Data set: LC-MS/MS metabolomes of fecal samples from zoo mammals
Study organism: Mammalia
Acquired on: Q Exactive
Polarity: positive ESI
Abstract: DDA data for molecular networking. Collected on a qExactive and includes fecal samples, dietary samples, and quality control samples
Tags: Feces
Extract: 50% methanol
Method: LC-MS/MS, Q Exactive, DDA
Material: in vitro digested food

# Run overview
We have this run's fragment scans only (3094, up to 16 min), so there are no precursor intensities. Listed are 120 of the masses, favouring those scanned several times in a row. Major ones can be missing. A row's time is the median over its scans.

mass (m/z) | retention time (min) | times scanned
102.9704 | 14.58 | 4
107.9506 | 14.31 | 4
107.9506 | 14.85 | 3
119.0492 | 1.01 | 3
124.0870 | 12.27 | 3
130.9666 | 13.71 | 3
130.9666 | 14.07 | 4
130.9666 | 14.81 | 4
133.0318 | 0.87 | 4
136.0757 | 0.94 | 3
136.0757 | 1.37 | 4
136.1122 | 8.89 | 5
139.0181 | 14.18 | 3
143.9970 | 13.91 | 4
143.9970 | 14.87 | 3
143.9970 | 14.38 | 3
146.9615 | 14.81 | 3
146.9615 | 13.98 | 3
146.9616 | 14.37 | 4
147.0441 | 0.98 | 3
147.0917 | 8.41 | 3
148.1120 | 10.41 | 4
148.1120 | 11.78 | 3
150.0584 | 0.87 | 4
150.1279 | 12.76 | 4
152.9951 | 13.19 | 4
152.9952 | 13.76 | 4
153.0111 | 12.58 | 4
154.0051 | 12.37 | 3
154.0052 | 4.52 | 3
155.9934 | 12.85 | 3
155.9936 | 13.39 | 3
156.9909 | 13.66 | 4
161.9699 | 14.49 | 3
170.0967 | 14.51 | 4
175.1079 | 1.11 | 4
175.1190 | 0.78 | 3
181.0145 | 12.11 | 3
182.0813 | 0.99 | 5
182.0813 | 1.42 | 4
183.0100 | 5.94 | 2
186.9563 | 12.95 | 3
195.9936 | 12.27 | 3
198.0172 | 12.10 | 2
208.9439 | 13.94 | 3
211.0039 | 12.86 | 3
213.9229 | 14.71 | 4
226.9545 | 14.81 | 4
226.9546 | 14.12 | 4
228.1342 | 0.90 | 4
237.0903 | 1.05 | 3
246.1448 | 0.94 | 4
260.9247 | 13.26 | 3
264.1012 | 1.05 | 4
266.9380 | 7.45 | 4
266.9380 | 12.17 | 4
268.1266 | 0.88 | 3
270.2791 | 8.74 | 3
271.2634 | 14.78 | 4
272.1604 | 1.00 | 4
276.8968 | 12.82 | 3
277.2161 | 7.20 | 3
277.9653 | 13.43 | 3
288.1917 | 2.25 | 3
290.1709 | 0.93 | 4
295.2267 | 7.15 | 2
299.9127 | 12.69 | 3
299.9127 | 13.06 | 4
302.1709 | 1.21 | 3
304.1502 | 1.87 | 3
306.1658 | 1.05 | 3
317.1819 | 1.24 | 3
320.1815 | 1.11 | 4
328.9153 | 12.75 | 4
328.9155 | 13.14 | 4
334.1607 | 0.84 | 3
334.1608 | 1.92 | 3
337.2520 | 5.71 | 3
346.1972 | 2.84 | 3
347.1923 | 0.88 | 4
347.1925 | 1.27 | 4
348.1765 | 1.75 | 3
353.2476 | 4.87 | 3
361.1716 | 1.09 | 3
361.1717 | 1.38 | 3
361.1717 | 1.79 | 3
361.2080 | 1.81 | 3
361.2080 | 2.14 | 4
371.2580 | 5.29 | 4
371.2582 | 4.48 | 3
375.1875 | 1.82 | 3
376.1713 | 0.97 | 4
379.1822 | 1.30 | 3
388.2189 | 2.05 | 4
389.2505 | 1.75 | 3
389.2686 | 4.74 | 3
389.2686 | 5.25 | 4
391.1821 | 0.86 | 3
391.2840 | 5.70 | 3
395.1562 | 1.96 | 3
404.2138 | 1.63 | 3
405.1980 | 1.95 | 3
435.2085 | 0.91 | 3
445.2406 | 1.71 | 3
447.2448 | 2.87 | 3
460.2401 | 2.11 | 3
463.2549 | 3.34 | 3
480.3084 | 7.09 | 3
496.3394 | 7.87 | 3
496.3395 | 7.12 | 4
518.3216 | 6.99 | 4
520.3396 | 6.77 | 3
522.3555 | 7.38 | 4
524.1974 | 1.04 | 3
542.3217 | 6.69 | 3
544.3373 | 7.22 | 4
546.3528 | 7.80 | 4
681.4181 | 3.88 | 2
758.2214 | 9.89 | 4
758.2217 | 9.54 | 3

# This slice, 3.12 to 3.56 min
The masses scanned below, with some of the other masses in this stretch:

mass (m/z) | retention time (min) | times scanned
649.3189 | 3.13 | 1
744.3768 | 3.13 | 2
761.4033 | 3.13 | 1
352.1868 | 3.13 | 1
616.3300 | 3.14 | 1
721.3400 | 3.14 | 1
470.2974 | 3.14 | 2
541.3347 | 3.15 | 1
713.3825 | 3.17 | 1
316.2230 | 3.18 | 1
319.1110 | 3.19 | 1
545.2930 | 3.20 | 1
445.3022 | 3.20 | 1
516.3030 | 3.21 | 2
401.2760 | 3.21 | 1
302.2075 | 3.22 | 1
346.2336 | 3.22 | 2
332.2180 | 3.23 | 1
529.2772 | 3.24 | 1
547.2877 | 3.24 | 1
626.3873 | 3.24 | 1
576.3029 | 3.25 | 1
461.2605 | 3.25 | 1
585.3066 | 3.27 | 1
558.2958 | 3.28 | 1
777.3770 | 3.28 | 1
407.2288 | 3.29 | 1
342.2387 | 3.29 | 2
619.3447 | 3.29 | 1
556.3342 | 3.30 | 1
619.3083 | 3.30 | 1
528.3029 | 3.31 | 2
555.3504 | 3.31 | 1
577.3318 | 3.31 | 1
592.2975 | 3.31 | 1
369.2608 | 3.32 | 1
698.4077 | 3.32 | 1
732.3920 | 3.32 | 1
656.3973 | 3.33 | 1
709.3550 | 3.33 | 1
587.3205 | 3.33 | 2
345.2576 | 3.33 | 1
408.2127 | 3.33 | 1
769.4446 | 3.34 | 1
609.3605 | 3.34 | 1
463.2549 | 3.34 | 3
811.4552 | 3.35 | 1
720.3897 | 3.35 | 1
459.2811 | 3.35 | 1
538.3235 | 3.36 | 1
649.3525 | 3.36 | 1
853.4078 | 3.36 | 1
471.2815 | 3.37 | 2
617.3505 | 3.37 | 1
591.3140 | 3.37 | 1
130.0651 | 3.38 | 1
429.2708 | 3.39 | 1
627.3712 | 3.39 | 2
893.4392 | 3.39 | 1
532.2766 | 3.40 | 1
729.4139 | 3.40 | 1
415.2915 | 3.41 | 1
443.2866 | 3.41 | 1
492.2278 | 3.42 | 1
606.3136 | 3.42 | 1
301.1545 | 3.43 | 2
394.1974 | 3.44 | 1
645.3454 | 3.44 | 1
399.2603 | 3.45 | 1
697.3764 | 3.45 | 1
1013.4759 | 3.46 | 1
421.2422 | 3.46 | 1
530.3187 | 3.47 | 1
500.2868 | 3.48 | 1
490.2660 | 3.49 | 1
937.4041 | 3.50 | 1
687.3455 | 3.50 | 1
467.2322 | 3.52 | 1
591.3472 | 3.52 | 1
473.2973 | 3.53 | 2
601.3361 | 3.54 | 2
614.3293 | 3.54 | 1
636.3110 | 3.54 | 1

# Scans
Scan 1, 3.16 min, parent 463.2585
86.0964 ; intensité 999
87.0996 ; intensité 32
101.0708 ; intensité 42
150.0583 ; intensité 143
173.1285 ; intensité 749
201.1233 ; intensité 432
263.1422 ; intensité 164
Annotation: Likely formula C20H38N4O6S ([M+H]+, ion C20H39N4O6S+).
Peaks:
  86.0964 = C5H12N+
  101.0708 = C4H9N2O+
  150.0583 = C5H12NO2S+
  173.1285 = C8H17N2O2+
  201.1233 = C9H17N2O3+
  263.1422 = C11H23N2O3S+

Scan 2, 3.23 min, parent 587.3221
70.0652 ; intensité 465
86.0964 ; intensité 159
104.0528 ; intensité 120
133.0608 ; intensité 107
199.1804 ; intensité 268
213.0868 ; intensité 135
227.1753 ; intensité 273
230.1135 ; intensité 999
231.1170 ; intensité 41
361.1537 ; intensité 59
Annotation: Likely formula C26H46N6O7S ([M+H]+, ion C26H47N6O7S+).
Peaks:
  70.0652 = C4H8N+
  86.0964 = C5H12N+
  104.0528 = C4H10NS+
  133.0608 = C4H9N2O3+
  199.1804 = C11H23N2O+
  213.0868 = C9H13N2O4+
  227.1753 = C12H23N2O2+
  230.1135 = C9H16N3O4+
  361.1537 = C14H25N4O5S+
Possible structures for C26H46N6O7S [M+H]+ (probability):
  CSCCC(NC(=O)C(CC(C)C)NC(=O)C(N)CC(C)C)C(=O)N1CCCC1C(=O)NC(CC(N)=O)C(=O)O (in silico): 0.15
  something else: 0.85

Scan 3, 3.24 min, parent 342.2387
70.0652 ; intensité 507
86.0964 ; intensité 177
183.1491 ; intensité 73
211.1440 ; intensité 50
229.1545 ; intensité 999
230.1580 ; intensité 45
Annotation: [M+H]+, C17H31N3O4, CCC(C)C(N)C(=O)N1CCCC1C(=O)NC(C(=O)O)C(C)CC, diprotin A [level 2] Isomers are not excluded. Belongs to Carboxylic acids and derivatives.
Peaks:
  70.0652 = C4H8N+
  86.0964 = C5H12N+
  183.1491 = C10H19N2O+ (loss of C7H13NO3)
  211.1440 = C11H19N2O2+ (loss of C6H13NO2)
  229.1545 = C11H21N2O3+ (loss of C6H11NO)

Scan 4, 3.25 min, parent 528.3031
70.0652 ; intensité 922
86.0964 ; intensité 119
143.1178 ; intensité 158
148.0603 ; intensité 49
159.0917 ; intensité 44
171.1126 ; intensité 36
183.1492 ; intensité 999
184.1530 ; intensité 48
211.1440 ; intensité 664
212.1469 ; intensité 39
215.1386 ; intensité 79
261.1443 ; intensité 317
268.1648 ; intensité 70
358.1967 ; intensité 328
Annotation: Best ion formula, uncertain: C24H42N5O8+.
Peaks:
  70.0652 = C4H8N+
  86.0964 = C5H12N+
  143.1178 = C7H15N2O+
  148.0603 = C5H10NO4+
  159.0917 = C10H11N2+
  183.1492 = C10H19N2O+
  211.1440 = C11H19N2O2+
  215.1386 = C10H19N2O3+
  261.1443 = C11H21N2O5+
  268.1648 = C13H22N3O3+
  358.1967 = C16H28N3O6+ (loss of C8H14N2O2)

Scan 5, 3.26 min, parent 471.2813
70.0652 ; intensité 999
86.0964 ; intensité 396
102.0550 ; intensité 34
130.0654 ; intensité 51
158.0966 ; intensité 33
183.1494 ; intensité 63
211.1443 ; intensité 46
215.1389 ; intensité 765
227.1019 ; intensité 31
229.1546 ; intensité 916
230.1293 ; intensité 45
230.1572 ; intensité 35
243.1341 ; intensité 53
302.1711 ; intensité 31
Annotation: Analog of diprotin A (CCC(C)C(N)C(=O)N1CCCC1C(=O)NC(C(=O)O)C(C)CC); mass difference +129.0426, +C5H7NO3. Likely C22H38N4O7, observed as [M+H]+. The scaffold is a hypothesis.
Peaks:
  70.0652 = C4H8N+
  86.0964 = C5H12N+
  183.1494 = C10H19N2O+
  211.1443 = C11H19N2O2+
  215.1389 = C10H19N2O3+
  227.1019 = C10H15N2O4+
  229.1546 = C11H21N2O3+

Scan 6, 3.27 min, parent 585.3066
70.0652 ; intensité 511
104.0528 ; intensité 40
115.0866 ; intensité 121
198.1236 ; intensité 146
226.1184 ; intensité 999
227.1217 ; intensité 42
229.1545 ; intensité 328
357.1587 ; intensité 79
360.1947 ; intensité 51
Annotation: Likely formula C26H44N6O7S ([M+H]+, ion C26H45N6O7S+).
Peaks:
  70.0652 = C4H8N+
  115.0866 = C5H11N2O+
  198.1236 = C9H16N3O2+
  226.1184 = C10H16N3O3+
  229.1545 = C11H21N2O3+
  357.1587 = C15H25N4O4S+
Possible structures for C26H44N6O7S [M+H]+ (probability):
  CSCCC(NC(=O)C1CCCN1C(=O)C(N)CCC(N)=O)C(=O)N1CCCC1C(=O)NC(CC(C)C)C(=O)O (in silico): 0.08
  CSCCC(N)C(=O)N1CCCC1C(=O)N1CCCC1C(=O)NC(CCC(N)=O)C(=O)NC(CC(C)C)C(=O)O (in silico): 0.06
  something else: 0.86

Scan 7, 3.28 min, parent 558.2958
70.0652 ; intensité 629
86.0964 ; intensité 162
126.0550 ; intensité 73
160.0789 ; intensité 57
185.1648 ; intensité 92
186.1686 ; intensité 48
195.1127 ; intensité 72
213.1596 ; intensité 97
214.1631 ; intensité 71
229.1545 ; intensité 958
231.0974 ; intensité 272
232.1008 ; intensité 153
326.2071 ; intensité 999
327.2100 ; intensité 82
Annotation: Low-mass fragments fit 126.0550 C6H8NO2+, 86.0964 C5H12N+, 70.0652 C4H8N+.

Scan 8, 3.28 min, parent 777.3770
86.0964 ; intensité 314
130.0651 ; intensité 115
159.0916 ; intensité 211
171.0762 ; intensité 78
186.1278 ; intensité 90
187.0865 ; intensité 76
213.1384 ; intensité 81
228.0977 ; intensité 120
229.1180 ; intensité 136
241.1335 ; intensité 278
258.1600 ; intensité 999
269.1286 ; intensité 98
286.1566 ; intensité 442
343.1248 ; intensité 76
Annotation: Low-mass fragments fit 171.0762 C7H11N2O3+, 159.0916 C10H11N2+, 130.0651 C9H8N+, 86.0964 C5H12N+.

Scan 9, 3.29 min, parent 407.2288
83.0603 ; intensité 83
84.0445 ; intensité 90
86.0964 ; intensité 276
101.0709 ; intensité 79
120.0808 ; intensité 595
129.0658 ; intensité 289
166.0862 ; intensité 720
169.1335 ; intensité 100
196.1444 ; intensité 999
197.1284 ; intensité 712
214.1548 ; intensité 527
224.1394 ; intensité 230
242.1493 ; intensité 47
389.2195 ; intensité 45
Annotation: [M+H]+ of C20H30N4O5; a weak lead is Gln-Leu-Phe, CC(C)CC(NC(=O)C(N)CCC(N)=O)C(=O)NC(Cc1ccccc1)C(=O)O or something close to it.
Peaks:
  83.0603 = C4H7N2+
  84.0445 = C4H6NO+
  86.0964 = C5H12N+
  101.0709 = C4H9N2O+
  120.0808 = C8H10N+
  129.0658 = C5H9N2O2+
  166.0862 = C9H12NO2+
  169.1335 = C9H17N2O+
  196.1444 = C10H18N3O+
  197.1284 = C10H17N2O2+
  214.1548 = C10H20N3O2+ (loss of C10H11NO3)
  224.1394 = C11H18N3O2+ (loss of C9H13NO3)
  242.1493 = C11H20N3O3+ (loss of C9H11NO2)
Possible structures for C20H30N4O5 [M+H]+ (probability):
  Gln-Leu-Phe, CC(C)CC(NC(=O)C(N)CCC(N)=O)C(=O)NC(Cc1ccccc1)C(=O)O: 0.43
  Gln-Ile-Phe, CCC(C)C(NC(=O)C(N)CCC(N)=O)C(=O)NC(Cc1ccccc1)C(=O)O: 0.12
  something else: 0.45

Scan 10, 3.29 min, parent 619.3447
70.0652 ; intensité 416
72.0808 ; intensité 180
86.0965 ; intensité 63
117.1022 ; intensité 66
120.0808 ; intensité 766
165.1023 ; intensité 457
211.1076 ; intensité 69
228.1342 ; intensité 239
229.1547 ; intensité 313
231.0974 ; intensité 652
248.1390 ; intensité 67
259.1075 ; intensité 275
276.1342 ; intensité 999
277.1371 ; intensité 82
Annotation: Best ion formula, uncertain: C30H47N6O8+.
Peaks:
  70.0652 = C4H8N+
  72.0808 = C4H10N+
  86.0965 = C5H12N+
  117.1022 = C5H13N2O+
  120.0808 = C8H10N+
  165.1023 = C9H13N2O+
  211.1076 = C10H15N2O3+
  228.1342 = C10H18N3O3+
  229.1547 = C11H21N2O3+
  231.0974 = C9H15N2O5+
  248.1390 = C13H18N3O2+
  259.1075 = C14H15N2O3+
  276.1342 = C14H18N3O3+

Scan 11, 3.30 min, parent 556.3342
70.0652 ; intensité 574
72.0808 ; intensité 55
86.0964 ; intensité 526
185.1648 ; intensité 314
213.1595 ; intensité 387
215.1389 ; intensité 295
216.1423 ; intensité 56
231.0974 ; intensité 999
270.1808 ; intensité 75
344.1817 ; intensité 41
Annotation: Likely formula C26H45N5O8 ([M+H]+, ion C26H46N5O8+). Likely class: Polypeptides.
Peaks:
  70.0652 = C4H8N+
  72.0808 = C4H10N+
  86.0964 = C5H12N+
  185.1648 = C10H21N2O+
  213.1595 = C11H21N2O2+
  215.1389 = C10H19N2O3+
  231.0974 = C9H15N2O5+
  270.1808 = C13H24N3O3+
  344.1817 = C15H26N3O6+

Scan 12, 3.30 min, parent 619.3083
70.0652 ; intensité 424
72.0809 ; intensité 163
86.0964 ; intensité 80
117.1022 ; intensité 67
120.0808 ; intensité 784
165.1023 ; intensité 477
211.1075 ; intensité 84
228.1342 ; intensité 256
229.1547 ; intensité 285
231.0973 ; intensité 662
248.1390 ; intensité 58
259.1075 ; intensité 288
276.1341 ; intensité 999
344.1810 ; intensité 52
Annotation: Likely formula C29H42N6O9 ([M+H]+, ion C29H43N6O9+).
Peaks:
  70.0652 = C4H8N+
  72.0809 = C4H10N+
  86.0964 = C5H12N+
  117.1022 = C5H13N2O+
  120.0808 = C8H10N+
  165.1023 = C9H13N2O+
  211.1075 = C10H15N2O3+
  228.1342 = C10H18N3O3+
  229.1547 = C11H21N2O3+
  231.0973 = C9H15N2O5+
  248.1390 = C13H18N3O2+
  259.1075 = C14H15N2O3+
  276.1341 = C14H18N3O3+
  344.1810 = C15H26N3O6+
Possible structures for C29H42N6O9 [M+H]+ (probability):
  CC(C)CC(NC(=O)C(Cc1ccccc1)NC(=O)C(N)CCC(N)=O)C(=O)N1CCCC1C(=O)NC(CC(=O)O)C(=O)O (in silico): 0.05
  CCC(C)C(NC(=O)C(Cc1ccccc1)NC(=O)C(N)CCC(N)=O)C(=O)N1CCCC1C(=O)NC(CC(=O)O)C(=O)O (in silico): 0.04
  CC(C)C(N)C(=O)N1CCCC1C(=O)NC(Cc1ccccc1)C(=O)NC(CCC(N)=O)C(=O)NC(CCC(=O)O)C(=O)O: 0.04
  something else: 0.87

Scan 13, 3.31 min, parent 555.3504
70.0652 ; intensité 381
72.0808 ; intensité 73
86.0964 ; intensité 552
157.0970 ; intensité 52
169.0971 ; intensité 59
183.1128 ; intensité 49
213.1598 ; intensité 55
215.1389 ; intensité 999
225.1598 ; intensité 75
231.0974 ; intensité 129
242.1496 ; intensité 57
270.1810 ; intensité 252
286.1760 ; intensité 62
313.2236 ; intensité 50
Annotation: Likely formula C26H46N6O7 ([M+H]+, ion C26H47N6O7+).
Peaks:
  70.0652 = C4H8N+
  72.0808 = C4H10N+
  86.0964 = C5H12N+
  157.0970 = C7H13N2O2+
  169.0971 = C8H13N2O2+
  183.1128 = C9H15N2O2+
  213.1598 = C11H21N2O2+
  215.1389 = C10H19N2O3+
  225.1598 = C12H21N2O2+
  231.0974 = C9H15N2O5+
  242.1496 = C11H20N3O3+
  270.1810 = C13H24N3O3+
  286.1760 = C13H24N3O4+
  313.2236 = C15H29N4O3+

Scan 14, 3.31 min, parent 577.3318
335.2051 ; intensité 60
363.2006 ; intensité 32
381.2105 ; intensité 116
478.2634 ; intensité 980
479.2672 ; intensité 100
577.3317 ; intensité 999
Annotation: Elutes with scan 13, and the two masses fit one molecule, C26H46N6O7, as [M+H]+ there and [M+Na]+ here. That would make the ion C26H46N6NaO7+.
Peaks:
  335.2051 = C15H28N4NaO3+
  381.2105 = C16H30N4NaO5+ (loss of C10H16N2O2)
  478.2634 = C21H37N5NaO6+ (loss of C5H9NO)
  577.3317 = precursor

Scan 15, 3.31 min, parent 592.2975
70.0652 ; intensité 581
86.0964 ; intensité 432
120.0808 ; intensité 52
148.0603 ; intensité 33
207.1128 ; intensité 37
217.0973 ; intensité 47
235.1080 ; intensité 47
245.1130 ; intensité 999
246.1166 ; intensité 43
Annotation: Best ion formula, uncertain: C28H42N5O9+.
Peaks:
  70.0652 = C4H8N+
  86.0964 = C5H12N+
  120.0808 = C8H10N+
  217.0973 = C12H13N2O2+
  235.1080 = C12H15N2O3+
  245.1130 = C10H17N2O5+

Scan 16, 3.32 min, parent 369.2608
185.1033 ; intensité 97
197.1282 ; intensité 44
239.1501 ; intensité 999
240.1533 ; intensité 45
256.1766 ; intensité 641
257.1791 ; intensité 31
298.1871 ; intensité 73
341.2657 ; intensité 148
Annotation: Mass differences fit CO to 341.2657.

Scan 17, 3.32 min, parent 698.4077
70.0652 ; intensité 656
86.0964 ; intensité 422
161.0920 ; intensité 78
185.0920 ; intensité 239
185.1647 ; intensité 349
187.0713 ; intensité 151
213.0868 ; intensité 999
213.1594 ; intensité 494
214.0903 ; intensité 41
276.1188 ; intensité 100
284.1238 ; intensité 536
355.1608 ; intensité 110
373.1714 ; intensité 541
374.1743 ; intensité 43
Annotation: Best ion formula, uncertain: C32H56N7O10+.
Peaks:
  70.0652 = C4H8N+
  86.0964 = C5H12N+
  161.0920 = C6H13N2O3+
  185.0920 = C8H13N2O3+
  185.1647 = C10H21N2O+
  187.0713 = C7H11N2O4+
  213.0868 = C9H13N2O4+
  213.1594 = C11H21N2O2+
  276.1188 = C10H18N3O6+
  284.1238 = C12H18N3O5+
  373.1714 = C15H25N4O7+

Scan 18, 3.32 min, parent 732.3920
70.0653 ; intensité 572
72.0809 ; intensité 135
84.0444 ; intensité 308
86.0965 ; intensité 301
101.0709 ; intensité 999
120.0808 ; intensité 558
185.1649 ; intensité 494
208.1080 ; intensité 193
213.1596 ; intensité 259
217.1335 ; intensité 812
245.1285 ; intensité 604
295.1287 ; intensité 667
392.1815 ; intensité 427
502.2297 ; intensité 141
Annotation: Best ion formula, uncertain: C35H54N7O10+.
Peaks:
  70.0653 = C4H8N+
  72.0809 = C4H10N+
  84.0444 = C4H6NO+
  86.0965 = C5H12N+
  101.0709 = C4H9N2O+
  120.0808 = C8H10N+
  185.1649 = C10H21N2O+
  208.1080 = C10H14N3O2+
  213.1596 = C11H21N2O2+
  217.1335 = C13H17N2O+
  245.1285 = C14H17N2O2+
  295.1287 = C14H19N2O5+
  392.1815 = C19H26N3O6+
  502.2297 = C24H32N5O7+
Possible structures for C35H53N7O10 [M+H]+ (probability):
  CC(C)CC(N)C(=O)N1CCCC1C(=O)NC(Cc1ccccc1)C(=O)NC(CC(=O)O)C(=O)NC(CCC(N)=O)C(=O)NC(CC(C)C)C(=O)O: 0.15
  something else: 0.85

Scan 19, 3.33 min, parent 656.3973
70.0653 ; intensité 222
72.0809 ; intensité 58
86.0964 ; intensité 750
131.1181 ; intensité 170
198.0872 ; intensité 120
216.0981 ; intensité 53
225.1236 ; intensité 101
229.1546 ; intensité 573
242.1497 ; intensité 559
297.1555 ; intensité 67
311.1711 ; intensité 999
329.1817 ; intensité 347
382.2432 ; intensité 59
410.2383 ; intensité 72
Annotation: Likely formula C30H53N7O9 ([M+H]+, ion C30H54N7O9+). Likely class: Carboxylic acids and derivatives.
Peaks:
  70.0653 = C4H8N+
  72.0809 = C4H10N+
  86.0964 = C5H12N+
  131.1181 = C6H15N2O+
  198.0872 = C8H12N3O3+
  216.0981 = C8H14N3O4+
  225.1236 = C11H17N2O3+
  229.1546 = C11H21N2O3+
  242.1497 = C11H20N3O3+
  297.1555 = C13H21N4O4+
  311.1711 = C14H23N4O4+
  329.1817 = C14H25N4O5+
  382.2432 = C17H36NO8+
  410.2383 = C18H36NO9+

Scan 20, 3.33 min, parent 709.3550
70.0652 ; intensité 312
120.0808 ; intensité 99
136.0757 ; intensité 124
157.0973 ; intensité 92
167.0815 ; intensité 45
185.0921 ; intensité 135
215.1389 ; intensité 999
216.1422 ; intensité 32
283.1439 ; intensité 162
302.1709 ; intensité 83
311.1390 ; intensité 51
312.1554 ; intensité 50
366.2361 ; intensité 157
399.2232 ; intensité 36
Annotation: Low-mass fragments fit 157.0973 C7H13N2O2+, 136.0757 C8H10NO+, 120.0808 C8H10N+, 70.0652 C4H8N+. Tentative formulas, best first: C36H49N6O9+ 0.09.

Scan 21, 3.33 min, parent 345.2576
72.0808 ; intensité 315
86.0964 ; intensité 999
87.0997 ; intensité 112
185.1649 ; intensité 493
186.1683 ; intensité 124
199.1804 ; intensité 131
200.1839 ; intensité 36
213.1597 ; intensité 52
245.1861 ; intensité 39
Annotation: Likely formula C17H33N3O4 ([M+H]+, ion C17H34N3O4+). What was isolated is the M+1 isotope of that ion.

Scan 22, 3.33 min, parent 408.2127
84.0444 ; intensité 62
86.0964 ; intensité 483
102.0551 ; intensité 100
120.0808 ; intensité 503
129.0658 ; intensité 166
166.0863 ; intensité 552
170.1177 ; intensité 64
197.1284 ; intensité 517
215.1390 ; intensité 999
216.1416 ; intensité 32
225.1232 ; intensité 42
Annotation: [M+H]+ of C20H29N3O6; a weak lead is Glu-Ile-Phe, CCC(C)C(NC(=O)C(N)CCC(=O)O)C(=O)NC(Cc1ccccc1)C(=O)O or something close to it.
Peaks:
  84.0444 = C4H6NO+
  86.0964 = C5H12N+
  102.0551 = C4H8NO2+
  120.0808 = C8H10N+
  129.0658 = C5H9N2O2+
  166.0863 = C9H12NO2+
  170.1177 = C9H16NO2+
  197.1284 = C10H17N2O2+
  215.1390 = C10H19N2O3+ (loss of C10H11NO3)
  225.1232 = C11H17N2O3+ (loss of C9H13NO3)

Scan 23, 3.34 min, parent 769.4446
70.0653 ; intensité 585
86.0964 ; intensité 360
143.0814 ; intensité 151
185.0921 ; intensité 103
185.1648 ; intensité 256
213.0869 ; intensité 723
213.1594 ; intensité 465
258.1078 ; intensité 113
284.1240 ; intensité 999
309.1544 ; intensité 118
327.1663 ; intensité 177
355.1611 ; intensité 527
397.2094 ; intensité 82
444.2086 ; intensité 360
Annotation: Low-mass fragments fit 143.0814 C6H11N2O2+, 86.0964 C5H12N+, 70.0653 C4H8N+.

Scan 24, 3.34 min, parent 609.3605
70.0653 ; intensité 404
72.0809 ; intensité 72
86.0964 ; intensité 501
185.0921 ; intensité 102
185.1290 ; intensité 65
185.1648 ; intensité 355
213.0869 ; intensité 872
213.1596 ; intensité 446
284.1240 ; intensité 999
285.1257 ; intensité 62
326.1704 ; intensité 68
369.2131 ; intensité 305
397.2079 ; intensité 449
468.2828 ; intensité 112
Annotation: Likely formula C29H48N6O8 ([M+H]+, ion C29H49N6O8+). Likely class: Carboxylic acids and derivatives.
Peaks:
  70.0653 = C4H8N+
  72.0809 = C4H10N+
  86.0964 = C5H12N+
  185.0921 = C8H13N2O3+
  185.1290 = C9H17N2O2+
  185.1648 = C10H21N2O+
  213.0869 = C9H13N2O4+
  213.1596 = C11H21N2O2+
  284.1240 = C12H18N3O5+
  326.1704 = C15H24N3O5+
  369.2131 = C17H29N4O5+
  397.2079 = C18H29N4O6+
Possible structures for C29H48N6O8 [M+H]+ (probability):
  CCC(C)C1NC(=O)C(C)NC(=O)C(CC(=O)O)NC(=O)C2CCCN2C(=O)C(C(C)CC)NC(=O)C(C(C)C)NC1=O (in silico): 0.14
  CCC(C)C1NC(=O)C(C(C)C)NC(=O)C(CC(C)C)NC(=O)C(C)NC(=O)C(CC(=O)O)NC(=O)C2CCCN2C1=O (in silico): 0.03
  something else: 0.83

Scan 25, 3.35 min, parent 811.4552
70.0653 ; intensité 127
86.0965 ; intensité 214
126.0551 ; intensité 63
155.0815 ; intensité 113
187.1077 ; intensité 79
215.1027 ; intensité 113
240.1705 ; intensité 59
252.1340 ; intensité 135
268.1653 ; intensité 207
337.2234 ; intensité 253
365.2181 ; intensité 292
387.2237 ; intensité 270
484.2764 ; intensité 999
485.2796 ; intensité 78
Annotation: Low-mass fragments fit 155.0815 C7H11N2O2+, 126.0551 C6H8NO2+, 86.0965 C5H12N+, 70.0653 C4H8N+.

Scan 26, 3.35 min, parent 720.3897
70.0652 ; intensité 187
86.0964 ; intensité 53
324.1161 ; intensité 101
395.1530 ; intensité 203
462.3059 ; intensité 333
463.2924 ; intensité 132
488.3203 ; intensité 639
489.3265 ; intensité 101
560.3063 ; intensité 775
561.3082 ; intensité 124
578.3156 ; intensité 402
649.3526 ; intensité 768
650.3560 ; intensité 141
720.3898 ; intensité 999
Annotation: Low-mass fragments fit 86.0964 C5H12N+, 70.0652 C4H8N+.

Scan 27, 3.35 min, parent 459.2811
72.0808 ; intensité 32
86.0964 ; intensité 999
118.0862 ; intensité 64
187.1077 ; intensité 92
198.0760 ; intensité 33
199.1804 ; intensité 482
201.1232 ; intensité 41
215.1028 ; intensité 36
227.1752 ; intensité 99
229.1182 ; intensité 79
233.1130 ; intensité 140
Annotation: The ion is C21H39N4O7+.
Peaks:
  86.0964 = C5H12N+
  118.0862 = C5H12NO2+
  187.1077 = C8H15N2O3+
  199.1804 = C11H23N2O+
  201.1232 = C9H17N2O3+
  227.1752 = C12H23N2O2+
  229.1182 = C10H17N2O4+
  233.1130 = C9H17N2O5+

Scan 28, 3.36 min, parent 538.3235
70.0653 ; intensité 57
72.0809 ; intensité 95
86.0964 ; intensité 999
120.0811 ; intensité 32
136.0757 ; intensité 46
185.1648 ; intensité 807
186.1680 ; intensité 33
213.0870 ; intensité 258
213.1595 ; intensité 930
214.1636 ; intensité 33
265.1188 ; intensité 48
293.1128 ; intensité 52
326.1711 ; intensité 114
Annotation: Best ion formula, uncertain: C26H44N5O7+.
Peaks:
  70.0653 = C4H8N+
  72.0809 = C4H10N+
  86.0964 = C5H12N+
  136.0757 = C8H10NO+
  185.1648 = C10H21N2O+
  213.0870 = C9H13N2O4+
  213.1595 = C11H21N2O2+
  265.1188 = C13H17N2O4+
  293.1128 = C14H17N2O5+
  326.1711 = C15H24N3O5+

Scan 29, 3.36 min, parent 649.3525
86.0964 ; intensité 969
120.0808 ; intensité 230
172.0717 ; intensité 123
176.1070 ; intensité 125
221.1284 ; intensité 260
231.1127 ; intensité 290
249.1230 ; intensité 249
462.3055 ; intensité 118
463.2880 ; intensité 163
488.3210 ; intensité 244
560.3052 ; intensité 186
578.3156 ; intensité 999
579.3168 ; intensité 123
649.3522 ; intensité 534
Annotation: Likely formula C29H50N6O9 ([M+Na]+, ion C29H50N6NaO9+). Likely class: Polypeptides. Another ion of the same compound would help confirm this.
Peaks:
  86.0964 = C5H12N+
  120.0808 = C8H10N+
  172.0717 = C6H10N3O3+
  176.1070 = C11H14NO+
  221.1284 = C12H17N2O2+
  231.1127 = C13H15N2O2+
  249.1230 = C13H17N2O3+
  560.3052 = C26H43N5NaO7+ (loss of C3H7NO2)
  578.3156 = C26H45N5NaO8+ (loss of C3H5NO)
  649.3522 = precursor

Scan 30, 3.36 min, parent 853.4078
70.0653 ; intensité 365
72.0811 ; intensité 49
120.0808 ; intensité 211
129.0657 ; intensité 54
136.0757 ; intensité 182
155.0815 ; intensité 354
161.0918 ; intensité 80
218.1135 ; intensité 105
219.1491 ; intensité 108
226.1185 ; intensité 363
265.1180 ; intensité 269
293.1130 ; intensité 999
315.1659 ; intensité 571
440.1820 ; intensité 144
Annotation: Best ion formula, uncertain: C41H57N8O12+.
Peaks:
  70.0653 = C4H8N+
  72.0811 = C4H10N+
  120.0808 = C8H10N+
  129.0657 = C5H9N2O2+
  136.0757 = C8H10NO+
  155.0815 = C7H11N2O2+
  161.0918 = C6H13N2O3+
  218.1135 = C8H16N3O4+
  219.1491 = C13H19N2O+
  226.1185 = C10H16N3O3+
  265.1180 = C13H17N2O4+
  293.1130 = C14H17N2O5+
  315.1659 = C13H23N4O5+

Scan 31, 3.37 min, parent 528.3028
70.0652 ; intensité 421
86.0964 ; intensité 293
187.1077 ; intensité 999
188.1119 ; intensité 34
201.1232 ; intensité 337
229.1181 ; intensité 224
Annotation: The ion is C24H42N5O8+. Likely class: Polypeptides.
Peaks:
  70.0652 = C4H8N+
  86.0964 = C5H12N+
  187.1077 = C8H15N2O3+
  201.1232 = C9H17N2O3+
  229.1181 = C10H17N2O4+

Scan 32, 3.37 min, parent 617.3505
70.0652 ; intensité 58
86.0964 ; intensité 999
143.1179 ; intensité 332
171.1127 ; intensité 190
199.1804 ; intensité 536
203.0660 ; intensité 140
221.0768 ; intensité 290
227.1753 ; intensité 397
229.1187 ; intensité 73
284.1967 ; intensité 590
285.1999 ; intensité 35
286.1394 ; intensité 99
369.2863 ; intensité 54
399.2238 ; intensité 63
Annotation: Likely formula C27H48N6O10 ([M+H]+, ion C27H49N6O10+).
Peaks:
  70.0652 = C4H8N+
  86.0964 = C5H12N+
  143.1179 = C7H15N2O+
  171.1127 = C8H15N2O2+
  199.1804 = C11H23N2O+
  203.0660 = C7H11N2O5+
  221.0768 = C7H13N2O6+
  227.1753 = C12H23N2O2+
  284.1967 = C14H26N3O3+
  286.1394 = C12H20N3O5+
  369.2863 = C19H37N4O3+
  399.2238 = C18H31N4O6+

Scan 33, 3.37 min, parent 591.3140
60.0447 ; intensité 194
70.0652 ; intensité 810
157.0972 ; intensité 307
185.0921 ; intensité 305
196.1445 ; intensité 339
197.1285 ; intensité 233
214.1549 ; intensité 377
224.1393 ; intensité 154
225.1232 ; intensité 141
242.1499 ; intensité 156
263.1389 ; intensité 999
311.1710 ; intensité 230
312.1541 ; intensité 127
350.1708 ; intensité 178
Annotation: Likely formula C28H42N6O8 ([M+H]+, ion C28H43N6O8+). Likely class: Polypeptides.
Peaks:
  60.0447 = C2H6NO+
  70.0652 = C4H8N+
  157.0972 = C7H13N2O2+
  185.0921 = C8H13N2O3+
  196.1445 = C10H18N3O+
  197.1285 = C10H17N2O2+
  214.1549 = C10H20N3O2+
  224.1393 = C11H18N3O2+
  225.1232 = C11H17N2O3+
  242.1499 = C11H20N3O3+
  263.1389 = C14H19N2O3+
  311.1710 = C14H23N4O4+
  312.1541 = C12H20N6O4+•
  350.1708 = C17H24N3O5+

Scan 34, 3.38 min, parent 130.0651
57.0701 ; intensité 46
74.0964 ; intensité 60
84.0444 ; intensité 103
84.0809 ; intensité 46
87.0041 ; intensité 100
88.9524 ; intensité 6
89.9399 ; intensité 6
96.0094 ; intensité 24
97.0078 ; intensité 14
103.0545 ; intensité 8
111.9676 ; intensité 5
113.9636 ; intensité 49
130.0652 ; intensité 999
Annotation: Best ion formula, uncertain: C9H8N+. May be an in-source fragment.

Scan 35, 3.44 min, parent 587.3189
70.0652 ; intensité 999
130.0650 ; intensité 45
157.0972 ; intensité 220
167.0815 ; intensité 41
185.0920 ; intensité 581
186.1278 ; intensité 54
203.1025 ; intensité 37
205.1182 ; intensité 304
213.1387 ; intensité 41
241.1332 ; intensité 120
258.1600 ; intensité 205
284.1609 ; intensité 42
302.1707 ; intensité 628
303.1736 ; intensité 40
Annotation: The ion is C29H43N6O7+. Likely class: Polypeptides.
Peaks:
  70.0652 = C4H8N+
  130.0650 = C9H8N+
  157.0972 = C7H13N2O2+
  167.0815 = C8H11N2O2+
  185.0920 = C8H13N2O3+
  186.1278 = C13H16N+
  205.1182 = C8H17N2O4+
  213.1387 = C14H17N2+
  241.1332 = C15H17N2O+
  258.1600 = C15H20N3O+
  284.1609 = C13H22N3O4+
  302.1707 = C13H24N3O5+

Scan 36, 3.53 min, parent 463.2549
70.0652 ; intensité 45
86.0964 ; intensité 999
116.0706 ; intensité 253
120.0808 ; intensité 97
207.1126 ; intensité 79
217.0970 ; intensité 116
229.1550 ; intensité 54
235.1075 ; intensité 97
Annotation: Best ion formula, uncertain: C23H35N4O6+.
Peaks:
  70.0652 = C4H8N+
  86.0964 = C5H12N+
  116.0706 = C5H10NO2+
  120.0808 = C8H10N+
  207.1126 = C11H15N2O2+
  217.0970 = C12H13N2O2+
  229.1550 = C11H21N2O3+
  235.1075 = C12H15N2O3+

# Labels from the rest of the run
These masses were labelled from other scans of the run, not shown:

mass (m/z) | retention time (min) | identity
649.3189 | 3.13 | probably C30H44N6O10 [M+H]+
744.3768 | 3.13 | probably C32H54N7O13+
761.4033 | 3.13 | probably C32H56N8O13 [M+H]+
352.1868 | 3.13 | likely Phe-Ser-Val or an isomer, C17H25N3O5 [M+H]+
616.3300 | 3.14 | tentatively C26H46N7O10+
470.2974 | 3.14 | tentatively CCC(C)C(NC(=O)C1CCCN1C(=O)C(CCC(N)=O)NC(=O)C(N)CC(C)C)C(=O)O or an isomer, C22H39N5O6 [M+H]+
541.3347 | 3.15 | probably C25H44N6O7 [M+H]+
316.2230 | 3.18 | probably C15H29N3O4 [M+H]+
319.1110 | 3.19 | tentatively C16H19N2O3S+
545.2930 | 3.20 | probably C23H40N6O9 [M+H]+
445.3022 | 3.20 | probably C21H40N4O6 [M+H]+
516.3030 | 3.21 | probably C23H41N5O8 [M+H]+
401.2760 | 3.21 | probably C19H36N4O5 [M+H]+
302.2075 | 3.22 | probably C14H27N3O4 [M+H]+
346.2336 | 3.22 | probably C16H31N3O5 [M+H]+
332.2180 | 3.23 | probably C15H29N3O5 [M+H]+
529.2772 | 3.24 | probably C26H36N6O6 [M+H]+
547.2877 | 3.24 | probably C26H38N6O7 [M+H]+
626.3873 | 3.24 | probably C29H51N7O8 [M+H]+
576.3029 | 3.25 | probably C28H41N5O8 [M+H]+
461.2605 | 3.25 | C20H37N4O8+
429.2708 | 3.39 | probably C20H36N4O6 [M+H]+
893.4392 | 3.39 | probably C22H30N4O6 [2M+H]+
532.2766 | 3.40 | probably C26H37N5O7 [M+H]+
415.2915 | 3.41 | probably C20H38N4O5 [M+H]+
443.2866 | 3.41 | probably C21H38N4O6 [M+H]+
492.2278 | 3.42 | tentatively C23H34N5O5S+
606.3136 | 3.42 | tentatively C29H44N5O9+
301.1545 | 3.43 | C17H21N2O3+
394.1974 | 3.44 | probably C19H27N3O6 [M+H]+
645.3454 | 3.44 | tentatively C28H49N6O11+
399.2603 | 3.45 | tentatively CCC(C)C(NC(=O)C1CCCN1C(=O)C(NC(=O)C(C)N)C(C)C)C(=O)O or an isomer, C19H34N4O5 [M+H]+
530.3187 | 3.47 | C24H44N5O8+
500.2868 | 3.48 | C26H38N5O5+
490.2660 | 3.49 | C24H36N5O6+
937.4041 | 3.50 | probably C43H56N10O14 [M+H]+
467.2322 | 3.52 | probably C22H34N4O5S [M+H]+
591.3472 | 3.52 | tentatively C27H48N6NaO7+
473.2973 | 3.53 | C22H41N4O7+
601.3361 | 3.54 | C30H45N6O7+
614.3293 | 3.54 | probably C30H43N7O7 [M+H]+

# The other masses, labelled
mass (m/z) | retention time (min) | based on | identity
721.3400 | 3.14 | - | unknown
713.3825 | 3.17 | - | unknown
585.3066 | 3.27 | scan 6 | probably C26H44N6O7S [M+H]+
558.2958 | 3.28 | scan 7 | unknown
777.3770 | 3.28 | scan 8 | unknown
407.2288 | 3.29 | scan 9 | tentatively Gln-Leu-Phe or an isomer, C20H30N4O5 [M+H]+
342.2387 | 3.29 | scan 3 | putatively diprotin A or an isomer, C17H31N3O4 [M+H]+
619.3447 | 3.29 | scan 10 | tentatively C30H47N6O8+
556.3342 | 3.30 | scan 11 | probably C26H45N5O8 [M+H]+
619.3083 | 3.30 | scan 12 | probably C29H42N6O9 [M+H]+
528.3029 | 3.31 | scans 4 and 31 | tentatively C24H42N5O8+
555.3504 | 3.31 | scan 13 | probably C26H46N6O7 [M+H]+
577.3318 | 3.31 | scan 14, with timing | probably [M+Na]+ of the molecule that gives 555.3504 (C26H46N6O7)
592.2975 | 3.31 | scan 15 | tentatively C28H42N5O9+
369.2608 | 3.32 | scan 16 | unknown
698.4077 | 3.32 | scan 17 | tentatively C32H56N7O10+
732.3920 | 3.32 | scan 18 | tentatively C35H54N7O10+
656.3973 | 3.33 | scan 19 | probably C30H53N7O9 [M+H]+
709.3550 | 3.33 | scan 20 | unknown
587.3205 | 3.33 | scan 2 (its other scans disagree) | probably C26H46N6O7S [M+H]+
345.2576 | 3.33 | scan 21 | perhaps an isotope peak of C17H34N3O4+
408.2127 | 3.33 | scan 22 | tentatively Glu-Ile-Phe or an isomer, C20H29N3O6 [M+H]+
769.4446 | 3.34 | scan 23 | unknown
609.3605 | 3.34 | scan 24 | probably C29H48N6O8 [M+H]+
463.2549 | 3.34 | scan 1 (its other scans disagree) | probably C20H38N4O6S [M+H]+
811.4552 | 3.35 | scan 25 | unknown
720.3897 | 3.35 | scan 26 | unknown
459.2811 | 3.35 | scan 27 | C21H39N4O7+
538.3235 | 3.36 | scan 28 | tentatively C26H44N5O7+
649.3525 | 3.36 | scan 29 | probably C29H50N6O9 [M+Na]+
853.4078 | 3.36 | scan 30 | tentatively C41H57N8O12+
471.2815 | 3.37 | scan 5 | probably C22H38N4O7 [M+H]+
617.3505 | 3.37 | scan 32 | probably C27H48N6O10 [M+H]+
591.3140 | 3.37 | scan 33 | probably C28H42N6O8 [M+H]+
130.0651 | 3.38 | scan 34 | tentatively C9H8N+
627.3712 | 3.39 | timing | probably [M+H]+ of the molecule that gives 649.3525 (C29H50N6O9)
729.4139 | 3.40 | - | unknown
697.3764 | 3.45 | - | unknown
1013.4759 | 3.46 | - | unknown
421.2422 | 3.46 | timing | probably [M+Na]+ of the molecule that gives 399.2603 (C19H34N4O5)
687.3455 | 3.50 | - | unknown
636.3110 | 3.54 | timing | probably [M+Na]+ of the molecule that gives 614.3293 (C30H43N7O7)

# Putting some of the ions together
- At 3.31 min, 2 masses probably come from one molecule, C26H46N6O7: 555.3504 [M+H]+ and 577.3318 [M+Na]+.
- At 3.36 min, 2 masses probably come from one molecule, C29H50N6O9: 649.3525 [M+Na]+ and 627.3712 [M+H]+.
- At 3.45 min, 2 masses probably come from one molecule, tentatively CCC(C)C(NC(=O)C1CCCN1C(=O)C(NC(=O)C(C)N)C(C)C)C(=O)O or an isomer (C19H34N4O5): 399.2603 [M+H]+ and 421.2422 [M+Na]+.
- At 3.54 min, 2 masses probably come from one molecule, C30H43N7O7: 614.3293 [M+H]+ and 636.3110 [M+Na]+.